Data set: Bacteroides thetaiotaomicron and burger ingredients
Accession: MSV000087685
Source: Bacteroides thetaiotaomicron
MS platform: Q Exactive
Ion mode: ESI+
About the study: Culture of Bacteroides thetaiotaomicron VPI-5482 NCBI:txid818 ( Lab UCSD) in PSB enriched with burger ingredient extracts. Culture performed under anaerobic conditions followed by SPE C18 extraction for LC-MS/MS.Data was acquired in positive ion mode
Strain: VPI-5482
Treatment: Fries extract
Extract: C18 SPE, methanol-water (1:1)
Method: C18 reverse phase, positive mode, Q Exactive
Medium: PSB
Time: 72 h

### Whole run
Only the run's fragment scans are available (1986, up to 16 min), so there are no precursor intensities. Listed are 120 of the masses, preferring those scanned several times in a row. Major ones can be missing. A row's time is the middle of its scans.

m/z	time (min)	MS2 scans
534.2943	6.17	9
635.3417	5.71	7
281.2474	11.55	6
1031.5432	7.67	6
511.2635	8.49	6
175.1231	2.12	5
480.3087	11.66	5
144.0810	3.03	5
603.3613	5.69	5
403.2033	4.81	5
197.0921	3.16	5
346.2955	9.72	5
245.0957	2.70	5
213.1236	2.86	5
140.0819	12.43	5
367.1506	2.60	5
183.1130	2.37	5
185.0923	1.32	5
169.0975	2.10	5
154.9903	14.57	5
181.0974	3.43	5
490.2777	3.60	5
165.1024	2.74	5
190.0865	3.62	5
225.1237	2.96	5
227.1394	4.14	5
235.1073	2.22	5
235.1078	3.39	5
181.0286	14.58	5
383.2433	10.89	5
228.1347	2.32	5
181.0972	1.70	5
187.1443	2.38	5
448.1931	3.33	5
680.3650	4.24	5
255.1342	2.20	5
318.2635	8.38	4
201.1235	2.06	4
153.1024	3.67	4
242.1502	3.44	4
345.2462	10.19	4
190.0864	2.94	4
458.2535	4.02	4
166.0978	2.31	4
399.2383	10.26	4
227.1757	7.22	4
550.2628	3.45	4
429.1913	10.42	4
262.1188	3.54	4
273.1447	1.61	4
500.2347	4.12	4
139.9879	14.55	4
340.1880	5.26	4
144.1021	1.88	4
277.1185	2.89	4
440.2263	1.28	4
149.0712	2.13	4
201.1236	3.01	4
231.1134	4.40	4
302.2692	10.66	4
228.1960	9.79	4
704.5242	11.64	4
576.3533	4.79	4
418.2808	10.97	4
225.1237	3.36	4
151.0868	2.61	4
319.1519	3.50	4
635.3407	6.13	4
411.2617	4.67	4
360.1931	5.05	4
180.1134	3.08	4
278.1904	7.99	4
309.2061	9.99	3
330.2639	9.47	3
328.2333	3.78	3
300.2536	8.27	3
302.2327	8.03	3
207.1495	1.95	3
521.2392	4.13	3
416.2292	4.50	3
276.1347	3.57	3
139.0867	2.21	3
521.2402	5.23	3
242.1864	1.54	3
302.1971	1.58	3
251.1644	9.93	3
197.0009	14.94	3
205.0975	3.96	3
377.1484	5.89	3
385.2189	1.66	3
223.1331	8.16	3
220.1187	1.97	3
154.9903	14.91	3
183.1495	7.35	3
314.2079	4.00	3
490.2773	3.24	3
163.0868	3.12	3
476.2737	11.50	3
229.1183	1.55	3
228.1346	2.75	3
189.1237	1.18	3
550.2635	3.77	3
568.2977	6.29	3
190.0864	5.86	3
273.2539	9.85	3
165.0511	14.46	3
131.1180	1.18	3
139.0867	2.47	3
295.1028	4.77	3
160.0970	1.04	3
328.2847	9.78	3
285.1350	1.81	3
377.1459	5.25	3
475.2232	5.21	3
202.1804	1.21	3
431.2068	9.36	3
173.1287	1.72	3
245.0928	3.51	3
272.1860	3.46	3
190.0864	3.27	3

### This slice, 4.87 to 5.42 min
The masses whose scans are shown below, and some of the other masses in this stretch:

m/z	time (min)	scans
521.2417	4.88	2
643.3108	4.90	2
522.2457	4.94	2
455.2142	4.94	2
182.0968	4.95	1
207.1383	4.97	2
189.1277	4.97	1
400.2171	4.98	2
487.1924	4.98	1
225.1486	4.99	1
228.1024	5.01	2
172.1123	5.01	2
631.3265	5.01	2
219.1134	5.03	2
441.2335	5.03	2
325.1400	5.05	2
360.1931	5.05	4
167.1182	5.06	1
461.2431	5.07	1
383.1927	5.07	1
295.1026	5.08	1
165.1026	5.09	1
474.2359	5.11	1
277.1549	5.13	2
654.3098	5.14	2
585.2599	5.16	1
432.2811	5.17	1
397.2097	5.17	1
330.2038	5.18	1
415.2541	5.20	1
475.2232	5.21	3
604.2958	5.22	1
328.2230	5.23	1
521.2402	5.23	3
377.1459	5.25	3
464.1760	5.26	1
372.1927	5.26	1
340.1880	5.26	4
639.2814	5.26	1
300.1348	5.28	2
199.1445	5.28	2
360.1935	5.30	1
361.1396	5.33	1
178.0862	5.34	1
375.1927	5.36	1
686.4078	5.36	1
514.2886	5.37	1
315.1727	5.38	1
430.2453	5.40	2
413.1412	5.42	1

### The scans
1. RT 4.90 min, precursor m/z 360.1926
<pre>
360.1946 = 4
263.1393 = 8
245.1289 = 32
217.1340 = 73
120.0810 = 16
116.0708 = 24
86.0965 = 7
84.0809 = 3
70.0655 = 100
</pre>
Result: [M+H]+ of C19H25N3O4; probably Pro-Phe-Pro, O=C(NC(Cc1ccccc1)C(=O)N1CCCC1C(=O)O)C1CCCN1 or a near isomer. Class: Polypeptides.
Fragment ions:
- 360.1946 precursor
- 263.1393 C14H19N2O3+ loss of C5H7NO
- 245.1289 C14H17N2O2+
- 217.1340 C13H17N2O+
- 120.0810 C8H10N+
- 116.0708 C5H10NO2+
- 86.0965 C5H12N+
- 70.0655 C4H8N+

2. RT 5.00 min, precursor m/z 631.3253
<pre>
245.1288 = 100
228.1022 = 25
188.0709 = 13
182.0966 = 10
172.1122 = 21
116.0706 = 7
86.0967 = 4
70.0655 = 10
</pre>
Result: Fragments with one fitting formula: 172.1122 C12H14N+, 116.0706 C5H10NO2+, 70.0655 C4H8N+. Formula: undetermined. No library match.

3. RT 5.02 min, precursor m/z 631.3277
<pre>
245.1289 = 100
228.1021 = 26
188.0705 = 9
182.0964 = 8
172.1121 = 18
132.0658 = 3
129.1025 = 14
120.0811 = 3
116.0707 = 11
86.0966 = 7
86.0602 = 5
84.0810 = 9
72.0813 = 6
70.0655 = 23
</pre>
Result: Fragments with one fitting formula: 172.1121 C12H14N+, 129.1025 C6H13N2O+, 116.0707 C5H10NO2+, 86.0966 C5H12N+, 84.0810 C5H10N+, 72.0813 C4H10N+, 70.0655 C4H8N+. Often a marker: 70.0655 (proline immonium); isomers are possible. Candidate ion formulas, none certain: C26H51N2O15+ 0.08. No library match.

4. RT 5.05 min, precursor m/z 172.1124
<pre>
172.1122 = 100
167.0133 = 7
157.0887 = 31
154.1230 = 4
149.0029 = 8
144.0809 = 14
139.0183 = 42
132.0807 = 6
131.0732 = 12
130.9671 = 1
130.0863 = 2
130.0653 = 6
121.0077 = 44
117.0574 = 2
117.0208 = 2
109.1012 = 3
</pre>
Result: Ion formula probably C12H14N+.

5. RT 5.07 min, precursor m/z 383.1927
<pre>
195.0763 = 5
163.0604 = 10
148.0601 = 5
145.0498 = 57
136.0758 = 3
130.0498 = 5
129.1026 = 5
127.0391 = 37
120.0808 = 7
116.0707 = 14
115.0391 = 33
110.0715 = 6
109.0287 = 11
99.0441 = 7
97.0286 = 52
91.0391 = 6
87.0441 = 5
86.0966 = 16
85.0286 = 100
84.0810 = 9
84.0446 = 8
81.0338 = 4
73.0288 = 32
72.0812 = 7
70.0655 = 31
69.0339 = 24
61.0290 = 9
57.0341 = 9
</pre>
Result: Fragments with one fitting formula: 130.0498 C5H8NO3+, 127.0391 C6H7O3+, 120.0808 C8H10N+, 116.0707 C5H10NO2+, 115.0391 C5H7O3+, 110.0715 C5H8N3+, 109.0287 C6H5O2+, 99.0441 C5H7O2+, 97.0286 C5H5O2+, 91.0391 C3H7O3+, 87.0441 C4H7O2+, 86.0966 C5H12N+, 85.0286 C4H5O2+, 84.0810 C5H10N+, 84.0446 C4H6NO+, 73.0288 C3H5O2+, 72.0812 C4H10N+, 70.0655 C4H8N+, 69.0339 C4H5O+, 61.0290 C2H5O2+, 57.0341 C3H5O+. Often a marker: 86.0966 (leucine or isoleucine immonium), 70.0655 (proline immonium); isomers are possible. Candidate ion formulas, none certain: C17H27N4O6+ 0.23. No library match.

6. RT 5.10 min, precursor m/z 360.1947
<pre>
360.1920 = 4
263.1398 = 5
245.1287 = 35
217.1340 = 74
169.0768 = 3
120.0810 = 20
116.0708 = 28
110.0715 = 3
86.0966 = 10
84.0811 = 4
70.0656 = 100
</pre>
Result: Fragments with one fitting formula: 120.0810 C8H10N+, 116.0708 C5H10NO2+, 86.0966 C5H12N+, 70.0656 C4H8N+. Often a marker: 120.0810 (phenylalanine immonium), 70.0656 (proline immonium); isomers are possible. Formula: undetermined. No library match.

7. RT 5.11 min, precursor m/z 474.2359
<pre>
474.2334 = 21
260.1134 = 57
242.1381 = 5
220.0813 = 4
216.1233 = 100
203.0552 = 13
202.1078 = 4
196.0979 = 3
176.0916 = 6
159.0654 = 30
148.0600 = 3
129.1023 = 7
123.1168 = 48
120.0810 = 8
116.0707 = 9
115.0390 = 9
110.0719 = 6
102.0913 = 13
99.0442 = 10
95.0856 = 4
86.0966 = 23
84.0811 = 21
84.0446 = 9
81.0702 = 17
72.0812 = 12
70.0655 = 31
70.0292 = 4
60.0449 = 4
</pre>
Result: Fragments with one fitting formula: 129.1023 C6H13N2O+, 123.1168 C9H15+, 120.0810 C8H10N+, 116.0707 C5H10NO2+, 115.0390 C5H7O3+, 99.0442 C5H7O2+, 86.0966 C5H12N+, 84.0811 C5H10N+, 84.0446 C4H6NO+, 81.0702 C6H9+, 72.0812 C4H10N+, 70.0655 C4H8N+. Often a marker: 86.0966 (leucine or isoleucine immonium), 84.0811 (lysine or pipecolate immonium), 70.0655 (proline immonium); isomers are possible. Candidate ion formulas, none certain: C22H36NO10+ 0.24. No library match.

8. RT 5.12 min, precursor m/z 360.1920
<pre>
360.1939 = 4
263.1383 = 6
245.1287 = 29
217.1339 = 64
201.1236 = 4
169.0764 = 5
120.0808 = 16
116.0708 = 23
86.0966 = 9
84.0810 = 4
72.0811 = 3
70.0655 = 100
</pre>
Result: [M+H]+ of C19H25N3O4; probably Pro-Phe-Pro, O=C(NC(Cc1ccccc1)C(=O)N1CCCC1C(=O)O)C1CCCN1 or a near isomer.
Fragment ions:
- 360.1939 precursor
- 263.1383 C14H19N2O3+ loss of C5H7NO
- 245.1287 C14H17N2O2+
- 217.1339 C13H17N2O+
- 169.0764 C11H9N2+
- 120.0808 C8H10N+
- 116.0708 C5H10NO2+
- 86.0966 C5H12N+
- 84.0810 C5H10N+
- 70.0655 C4H8N+

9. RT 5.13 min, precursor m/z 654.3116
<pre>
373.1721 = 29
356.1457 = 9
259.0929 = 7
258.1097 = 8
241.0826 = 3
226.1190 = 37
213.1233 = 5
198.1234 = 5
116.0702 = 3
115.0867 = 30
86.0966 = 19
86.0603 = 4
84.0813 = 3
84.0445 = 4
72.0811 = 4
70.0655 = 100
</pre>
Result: Fragments with one fitting formula: 115.0867 C5H11N2O+, 86.0966 C5H12N+, 70.0655 C4H8N+. Often a marker: 86.0966 (leucine or isoleucine immonium), 70.0655 (proline immonium); isomers are possible. Formula: undetermined. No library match.

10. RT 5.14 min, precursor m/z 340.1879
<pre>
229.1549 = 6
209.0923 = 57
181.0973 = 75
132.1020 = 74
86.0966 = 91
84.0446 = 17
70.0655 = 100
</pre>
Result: Tentatively CCC(C)C(NC(=O)C1CCC(=O)N1)C(=O)N1CCCC1C(=O)O or a related isomer (C16H25N3O5, [M+H]+).
Fragment ions:
- 229.1549 C11H21N2O3+
- 209.0923 C10H13N2O3+
- 181.0973 C9H13N2O2+
- 132.1020 C6H14NO2+
- 86.0966 C5H12N+
- 84.0446 C4H6NO+
- 70.0655 C4H8N+
Candidates for C16H25N3O5 [M+H]+, with the chance of each:
- CCC(C)C(NC(=O)C1CCC(=O)N1)C(=O)N1CCCC1C(=O)O, p=6%
- CC(C)CC(NC(=O)C1CCCN1C(=O)C1CCC(=O)N1)C(=O)O (in silico), p=3%
- CCC(C)C(NC(=O)C1CCCN1C(=O)C1CCC(=O)N1)C(=O)O (in silico), p=3%
- something else, p=88%

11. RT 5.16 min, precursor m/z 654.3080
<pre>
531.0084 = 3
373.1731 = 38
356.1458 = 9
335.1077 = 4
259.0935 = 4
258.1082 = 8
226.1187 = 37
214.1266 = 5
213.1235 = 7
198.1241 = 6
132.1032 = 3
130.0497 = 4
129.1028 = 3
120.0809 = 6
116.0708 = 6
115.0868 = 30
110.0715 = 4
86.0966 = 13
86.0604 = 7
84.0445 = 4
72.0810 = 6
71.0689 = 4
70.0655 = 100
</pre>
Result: Fragments with one fitting formula: 120.0809 C8H10N+, 116.0708 C5H10NO2+, 115.0868 C5H11N2O+, 86.0966 C5H12N+, 86.0604 C4H8NO+, 72.0810 C4H10N+, 70.0655 C4H8N+. Often a marker: 70.0655 (proline immonium); isomers are possible. Formula: undetermined. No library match.

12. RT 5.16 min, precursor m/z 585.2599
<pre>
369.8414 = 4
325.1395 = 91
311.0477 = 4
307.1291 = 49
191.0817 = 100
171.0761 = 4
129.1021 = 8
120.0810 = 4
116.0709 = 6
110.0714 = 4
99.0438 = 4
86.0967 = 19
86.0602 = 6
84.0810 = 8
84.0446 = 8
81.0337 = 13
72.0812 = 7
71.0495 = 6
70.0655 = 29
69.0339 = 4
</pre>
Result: Fragments with one fitting formula: 116.0709 C5H10NO2+, 86.0967 C5H12N+, 86.0602 C4H8NO+, 84.0810 C5H10N+, 84.0446 C4H6NO+, 81.0337 C5H5O+, 72.0812 C4H10N+, 71.0495 C4H7O+, 70.0655 C4H8N+. Often a marker: 86.0967 (leucine or isoleucine immonium), 70.0655 (proline immonium); isomers are possible. Candidate ion formulas, none certain: C34H37N2O7+ 0.16. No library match.

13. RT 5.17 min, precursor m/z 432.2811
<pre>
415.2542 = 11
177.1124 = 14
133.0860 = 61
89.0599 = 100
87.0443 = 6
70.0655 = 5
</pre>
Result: Likely Nonaethylene glycol, OCCOCCOCCOCCOCCOCCOCCOCCOCCO (C18H38O10, [M+NH4]+). Class: Organooxygen compounds.
Fragment ions:
- 415.2542 C18H39O10+ loss of NH3
- 177.1124 C8H17O4+ (*CCOCCOCCOCCO)
- 133.0860 C6H13O3+ (*CCOCCOCCO)
- 89.0599 C4H9O2+ (*CCOCCO)
- 87.0443 C4H7O2+
Candidates for C18H38O10 [M+NH4]+, with the chance of each:
- Nonaethylene glycol, OCCOCCOCCOCCOCCOCCOCCOCCOCCO, p=88%
- something else, p=12%

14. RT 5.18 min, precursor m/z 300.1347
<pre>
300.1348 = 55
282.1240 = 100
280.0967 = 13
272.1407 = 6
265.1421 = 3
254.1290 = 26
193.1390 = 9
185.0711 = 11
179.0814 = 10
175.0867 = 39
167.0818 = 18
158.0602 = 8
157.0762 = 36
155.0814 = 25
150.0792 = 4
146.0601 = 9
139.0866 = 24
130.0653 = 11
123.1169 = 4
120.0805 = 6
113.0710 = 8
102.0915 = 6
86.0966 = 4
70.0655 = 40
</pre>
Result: Tentatively O=C1C2CC3(O)c4ccccc4NC3N2C(=O)C2CCCN12 or a related isomer (C16H17N3O3, [M+H]+). Class: Indoles and derivatives.
Fragment ions:
- 300.1348 precursor
- 282.1240 C16H16N3O2+ loss of H2O
- 272.1407 C15H18N3O2+ loss of CO
- 254.1290 C15H16N3O+ loss of CH2O2
- 185.0711 C11H9N2O+
- 179.0814 C9H11N2O2+
- 175.0867 C10H11N2O+
- 167.0818 C8H11N2O2+
- 158.0602 C10H8NO+
- 157.0762 C10H9N2+
- 155.0814 C7H11N2O2+
- 146.0601 C9H8NO+
- 139.0866 C7H11N2O+
- 130.0653 C9H8N+
- 120.0805 C8H10N+
- 113.0710 C5H9N2O+
- 102.0915 C5H12NO+
- 86.0966 C5H12N+
- 70.0655 C4H8N+

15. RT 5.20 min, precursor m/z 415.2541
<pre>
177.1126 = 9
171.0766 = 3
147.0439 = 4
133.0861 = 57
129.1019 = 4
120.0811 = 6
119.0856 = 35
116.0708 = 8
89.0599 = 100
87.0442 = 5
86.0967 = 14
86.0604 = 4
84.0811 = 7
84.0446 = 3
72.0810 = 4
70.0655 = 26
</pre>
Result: Appears at about the same time as scan 13, and together they fit one molecule, C18H38O10, as [M+NH4]+ there and [M+H]+ here. From this scan alone: Fragments with one fitting formula: 133.0861 C6H13O3+, 120.0811 C8H10N+, 119.0856 C9H11+, 116.0708 C5H10NO2+, 89.0599 C4H9O2+, 86.0967 C5H12N+, 84.0811 C5H10N+, 70.0655 C4H8N+. Often a marker: 133.0861 (polyethylene glycol unit), 89.0599 (polyethylene glycol unit), 70.0655 (proline immonium); isomers are possible. Formula: undetermined. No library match.

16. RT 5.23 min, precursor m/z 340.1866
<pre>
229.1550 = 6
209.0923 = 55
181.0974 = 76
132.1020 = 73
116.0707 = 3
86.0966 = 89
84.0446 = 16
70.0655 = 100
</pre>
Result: Tentatively CCC(C)C(NC(=O)C1CCC(=O)N1)C(=O)N1CCCC1C(=O)O or a related isomer (C16H25N3O5, [M+H]+).
Fragment ions:
- 229.1550 C11H21N2O3+
- 209.0923 C10H13N2O3+
- 181.0974 C9H13N2O2+
- 132.1020 C6H14NO2+
- 86.0966 C5H12N+
- 84.0446 C4H6NO+
- 70.0655 C4H8N+
Candidates for C16H25N3O5 [M+H]+, with the chance of each:
- CCC(C)C(NC(=O)C1CCC(=O)N1)C(=O)N1CCCC1C(=O)O, p=6%
- CC(C)CC(NC(=O)C1CCCN1C(=O)C1CCC(=O)N1)C(=O)O (in silico), p=3%
- CCC(C)C(NC(=O)C1CCCN1C(=O)C1CCC(=O)N1)C(=O)O (in silico), p=3%
- something else, p=88%

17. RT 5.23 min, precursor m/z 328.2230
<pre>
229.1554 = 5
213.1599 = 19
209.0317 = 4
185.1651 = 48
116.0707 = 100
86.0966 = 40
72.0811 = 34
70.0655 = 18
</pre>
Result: C16H30N3O4+; most likely C16H29N3O4 as [M+H]+. No structure assigned.
Fragment ions:
- 229.1554 C11H21N2O3+ loss of C5H9NO
- 213.1599 C11H21N2O2+
- 185.1651 C10H21N2O+
- 116.0707 C5H10NO2+
- 86.0966 C5H12N+
- 72.0811 C4H10N+
- 70.0655 C4H8N+
Candidates for C16H29N3O4 [M+H]+, with the chance of each:
- Ile-Val-Pro, CCC(C)C(N)C(=O)NC(C(=O)N1CCCC1C(=O)O)C(C)C, p=10%
- Val-Ile-Pro, CCC(C)C(NC(=O)C(N)C(C)C)C(=O)N1CCCC1C(=O)O, p=8%
- Leu-Val-Pro, CC(C)CC(N)C(=O)NC(C(=O)N1CCCC1C(=O)O)C(C)C, p=6%
- Val-Leu-Pro, CC(C)CC(NC(=O)C(N)C(C)C)C(=O)N1CCCC1C(=O)O, p=4%
- something else, p=72%

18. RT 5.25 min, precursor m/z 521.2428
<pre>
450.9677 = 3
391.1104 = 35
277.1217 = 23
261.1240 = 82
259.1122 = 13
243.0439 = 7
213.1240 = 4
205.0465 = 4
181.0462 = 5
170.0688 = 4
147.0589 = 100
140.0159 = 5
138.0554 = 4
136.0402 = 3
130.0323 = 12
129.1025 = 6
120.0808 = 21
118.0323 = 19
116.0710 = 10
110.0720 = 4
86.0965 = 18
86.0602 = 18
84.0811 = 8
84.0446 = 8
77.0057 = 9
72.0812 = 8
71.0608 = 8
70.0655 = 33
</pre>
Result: Ion formula probably C28H33N4O6+.
Fragment ions:
- 277.1217 C19H17O2+
- 261.1240 C14H17N2O3+
- 259.1122 C19H15O+
- 181.0462 C4H9N2O6+
- 129.1025 C6H13N2O+
- 120.0808 C8H10N+
- 116.0710 C5H10NO2+
- 110.0720 C5H8N3+
- 86.0965 C5H12N+
- 86.0602 C4H8NO+
- 84.0811 C5H10N+
- 84.0446 C4H6NO+
- 72.0812 C4H10N+
- 71.0608 C3H7N2+
- 70.0655 C4H8N+

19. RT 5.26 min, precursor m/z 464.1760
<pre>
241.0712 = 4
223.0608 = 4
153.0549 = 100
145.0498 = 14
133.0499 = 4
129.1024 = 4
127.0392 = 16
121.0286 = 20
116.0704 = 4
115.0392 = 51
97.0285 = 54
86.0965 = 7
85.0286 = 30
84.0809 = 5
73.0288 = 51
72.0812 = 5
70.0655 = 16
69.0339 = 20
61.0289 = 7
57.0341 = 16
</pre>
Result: Ion formula C19H30NO12+; adduct and structure open.
Fragment ions:
- 241.0712 C11H13O6+
- 153.0549 C8H9O3+
- 145.0498 C6H9O4+
- 127.0392 C6H7O3+
- 121.0286 C7H5O2+
- 115.0392 C5H7O3+
- 97.0285 C5H5O2+
- 85.0286 C4H5O2+
- 73.0288 C3H5O2+
- 69.0339 C4H5O+
- 61.0289 C2H5O2+
- 57.0341 C3H5O+

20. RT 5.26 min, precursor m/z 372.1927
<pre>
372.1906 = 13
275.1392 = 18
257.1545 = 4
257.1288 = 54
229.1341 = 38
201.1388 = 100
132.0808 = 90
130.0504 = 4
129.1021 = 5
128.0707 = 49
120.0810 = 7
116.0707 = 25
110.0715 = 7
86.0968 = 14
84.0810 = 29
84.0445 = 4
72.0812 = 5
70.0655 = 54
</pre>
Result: C20H26N3O4+; most likely C20H25N3O4 as [M+H]+. No structure assigned.
Fragment ions:
- 372.1906 precursor
- 275.1392 C15H19N2O3+ loss of C5H7NO
- 257.1288 C15H17N2O2+
- 229.1341 C14H17N2O+
- 201.1388 C13H17N2+
- 132.0808 C9H10N+
- 129.1021 C6H13N2O+
- 128.0707 C6H10NO2+
- 120.0810 C8H10N+
- 116.0707 C5H10NO2+
- 110.0715 C5H8N3+
- 86.0968 C5H12N+
- 84.0810 C5H10N+
- 84.0445 C4H6NO+
- 72.0812 C4H10N+
- 70.0655 C4H8N+
Candidates for C20H25N3O4 [M+H]+, with the chance of each:
- O=C(O)C1CCCN1C(=O)C(Cc1ccccc1)N1CN2CCCC2C1=O (in silico), p=10%
- something else, p=90%

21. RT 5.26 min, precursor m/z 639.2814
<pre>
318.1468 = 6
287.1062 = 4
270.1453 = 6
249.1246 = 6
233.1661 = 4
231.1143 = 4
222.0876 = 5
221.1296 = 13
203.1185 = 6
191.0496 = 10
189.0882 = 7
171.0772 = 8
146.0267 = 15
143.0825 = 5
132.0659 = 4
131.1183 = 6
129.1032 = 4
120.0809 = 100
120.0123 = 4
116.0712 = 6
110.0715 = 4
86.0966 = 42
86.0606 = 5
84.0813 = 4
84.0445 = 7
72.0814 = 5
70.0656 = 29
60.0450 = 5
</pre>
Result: Fragments with one fitting formula: 131.1183 C6H15N2O+, 120.0809 C8H10N+, 116.0712 C5H10NO2+, 86.0966 C5H12N+, 84.0445 C4H6NO+, 72.0814 C4H10N+, 70.0656 C4H8N+. Often a marker: 120.0809 (phenylalanine immonium), 86.0966 (leucine or isoleucine immonium), 70.0656 (proline immonium); isomers are possible. Formula: undetermined. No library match.

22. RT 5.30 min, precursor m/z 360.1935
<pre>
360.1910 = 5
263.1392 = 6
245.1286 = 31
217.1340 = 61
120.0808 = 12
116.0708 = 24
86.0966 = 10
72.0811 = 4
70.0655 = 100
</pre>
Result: [M+H]+ of C19H25N3O4; probably Pro-Phe-Pro, O=C(NC(Cc1ccccc1)C(=O)N1CCCC1C(=O)O)C1CCCN1 or a near isomer.
Fragment ions:
- 360.1910 precursor
- 263.1392 C14H19N2O3+ loss of C5H7NO
- 245.1286 C14H17N2O2+
- 217.1340 C13H17N2O+
- 120.0808 C8H10N+
- 116.0708 C5H10NO2+
- 86.0966 C5H12N+
- 70.0655 C4H8N+

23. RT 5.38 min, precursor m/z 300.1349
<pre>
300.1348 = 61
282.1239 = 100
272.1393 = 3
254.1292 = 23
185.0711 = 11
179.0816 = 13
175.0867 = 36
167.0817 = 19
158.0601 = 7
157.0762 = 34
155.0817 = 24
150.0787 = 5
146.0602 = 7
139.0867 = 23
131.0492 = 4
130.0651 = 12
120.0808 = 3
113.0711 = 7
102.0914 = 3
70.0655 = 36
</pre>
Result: Tentatively O=C1C2CC3(O)c4ccccc4NC3N2C(=O)C2CCCN12 or a related isomer (C16H17N3O3, [M+H]+).
Fragment ions:
- 300.1348 precursor
- 282.1239 C16H16N3O2+ loss of H2O
- 254.1292 C15H16N3O+ loss of CH2O2
- 185.0711 C11H9N2O+
- 179.0816 C9H11N2O2+
- 175.0867 C10H11N2O+
- 167.0817 C8H11N2O2+
- 158.0601 C10H8NO+
- 157.0762 C10H9N2+
- 155.0817 C7H11N2O2+
- 146.0602 C9H8NO+
- 139.0867 C7H11N2O+
- 130.0651 C9H8N+
- 113.0711 C5H9N2O+
- 70.0655 C4H8N+

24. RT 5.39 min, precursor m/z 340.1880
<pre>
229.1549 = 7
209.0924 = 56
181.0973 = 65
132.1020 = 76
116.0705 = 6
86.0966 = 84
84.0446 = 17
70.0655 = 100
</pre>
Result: Tentatively CCC(C)C(NC(=O)C1CCC(=O)N1)C(=O)N1CCCC1C(=O)O or a related isomer (C16H25N3O5, [M+H]+).
Fragment ions:
- 229.1549 C11H21N2O3+
- 209.0924 C10H13N2O3+
- 181.0973 C9H13N2O2+
- 132.1020 C6H14NO2+
- 116.0705 C5H10NO2+
- 86.0966 C5H12N+
- 84.0446 C4H6NO+
- 70.0655 C4H8N+
Candidates for C16H25N3O5 [M+H]+, with the chance of each:
- CCC(C)C(NC(=O)C1CCC(=O)N1)C(=O)N1CCCC1C(=O)O, p=6%
- CC(C)CC(NC(=O)C1CCCN1C(=O)C1CCC(=O)N1)C(=O)O (in silico), p=3%
- CCC(C)C(NC(=O)C1CCCN1C(=O)C1CCC(=O)N1)C(=O)O (in silico), p=3%
- something else, p=88%

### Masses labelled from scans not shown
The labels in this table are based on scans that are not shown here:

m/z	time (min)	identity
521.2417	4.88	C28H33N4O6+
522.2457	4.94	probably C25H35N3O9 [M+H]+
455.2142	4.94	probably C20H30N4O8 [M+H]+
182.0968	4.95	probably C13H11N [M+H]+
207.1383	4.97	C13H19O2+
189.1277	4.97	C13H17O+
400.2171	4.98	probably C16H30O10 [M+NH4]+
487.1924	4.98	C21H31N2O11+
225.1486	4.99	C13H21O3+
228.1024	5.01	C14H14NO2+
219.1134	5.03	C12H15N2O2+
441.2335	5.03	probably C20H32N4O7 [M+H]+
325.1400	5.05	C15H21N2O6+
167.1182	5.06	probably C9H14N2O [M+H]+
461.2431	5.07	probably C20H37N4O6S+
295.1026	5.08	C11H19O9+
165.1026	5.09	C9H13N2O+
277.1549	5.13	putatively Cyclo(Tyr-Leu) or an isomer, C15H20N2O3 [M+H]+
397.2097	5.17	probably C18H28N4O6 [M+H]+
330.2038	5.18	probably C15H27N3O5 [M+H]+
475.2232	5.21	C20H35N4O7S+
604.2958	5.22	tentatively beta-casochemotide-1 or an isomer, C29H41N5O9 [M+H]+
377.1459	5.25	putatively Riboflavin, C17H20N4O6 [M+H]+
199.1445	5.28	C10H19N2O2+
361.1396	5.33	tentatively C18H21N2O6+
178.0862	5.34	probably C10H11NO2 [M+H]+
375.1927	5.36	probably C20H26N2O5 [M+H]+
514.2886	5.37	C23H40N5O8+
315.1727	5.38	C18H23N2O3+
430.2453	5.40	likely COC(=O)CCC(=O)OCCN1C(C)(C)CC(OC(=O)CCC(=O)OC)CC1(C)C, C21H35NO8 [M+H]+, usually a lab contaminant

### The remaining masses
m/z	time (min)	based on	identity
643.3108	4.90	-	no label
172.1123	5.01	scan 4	tentatively C12H14N+
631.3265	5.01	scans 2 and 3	no label
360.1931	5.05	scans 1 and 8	likely Pro-Phe-Pro or an isomer, C19H25N3O4 [M+H]+
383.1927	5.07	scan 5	no label
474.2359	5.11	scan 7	no label
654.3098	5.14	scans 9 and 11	no label
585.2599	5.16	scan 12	no label
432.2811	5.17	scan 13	likely Nonaethylene glycol, C18H38O10 [M+NH4]+, usually a lab contaminant
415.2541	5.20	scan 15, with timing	probably [M+H]+ of the molecule that gives 432.2811 (likely Nonaethylene glycol), usually a lab contaminant
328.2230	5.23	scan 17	probably C16H29N3O4 [M+H]+
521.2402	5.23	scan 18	tentatively C28H33N4O6+
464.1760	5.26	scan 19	C19H30NO12+
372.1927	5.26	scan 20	probably C20H25N3O4 [M+H]+
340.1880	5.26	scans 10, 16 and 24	tentatively CCC(C)C(NC(=O)C1CCC(=O)N1)C(=O)N1CCCC1C(=O)O or an isomer, C16H25N3O5 [M+H]+
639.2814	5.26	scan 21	no label
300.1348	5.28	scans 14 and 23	tentatively O=C1C2CC3(O)c4ccccc4NC3N2C(=O)C2CCCN12 or an isomer, C16H17N3O3 [M+H]+
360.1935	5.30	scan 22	likely Pro-Phe-Pro or an isomer, C19H25N3O4 [M+H]+
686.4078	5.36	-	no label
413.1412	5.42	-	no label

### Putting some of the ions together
- At 5.17 min, 2 masses probably come from one molecule, likely Nonaethylene glycol (C18H38O10), usually a lab contaminant: 432.2811 [M+NH4]+ and 415.2541 [M+H]+.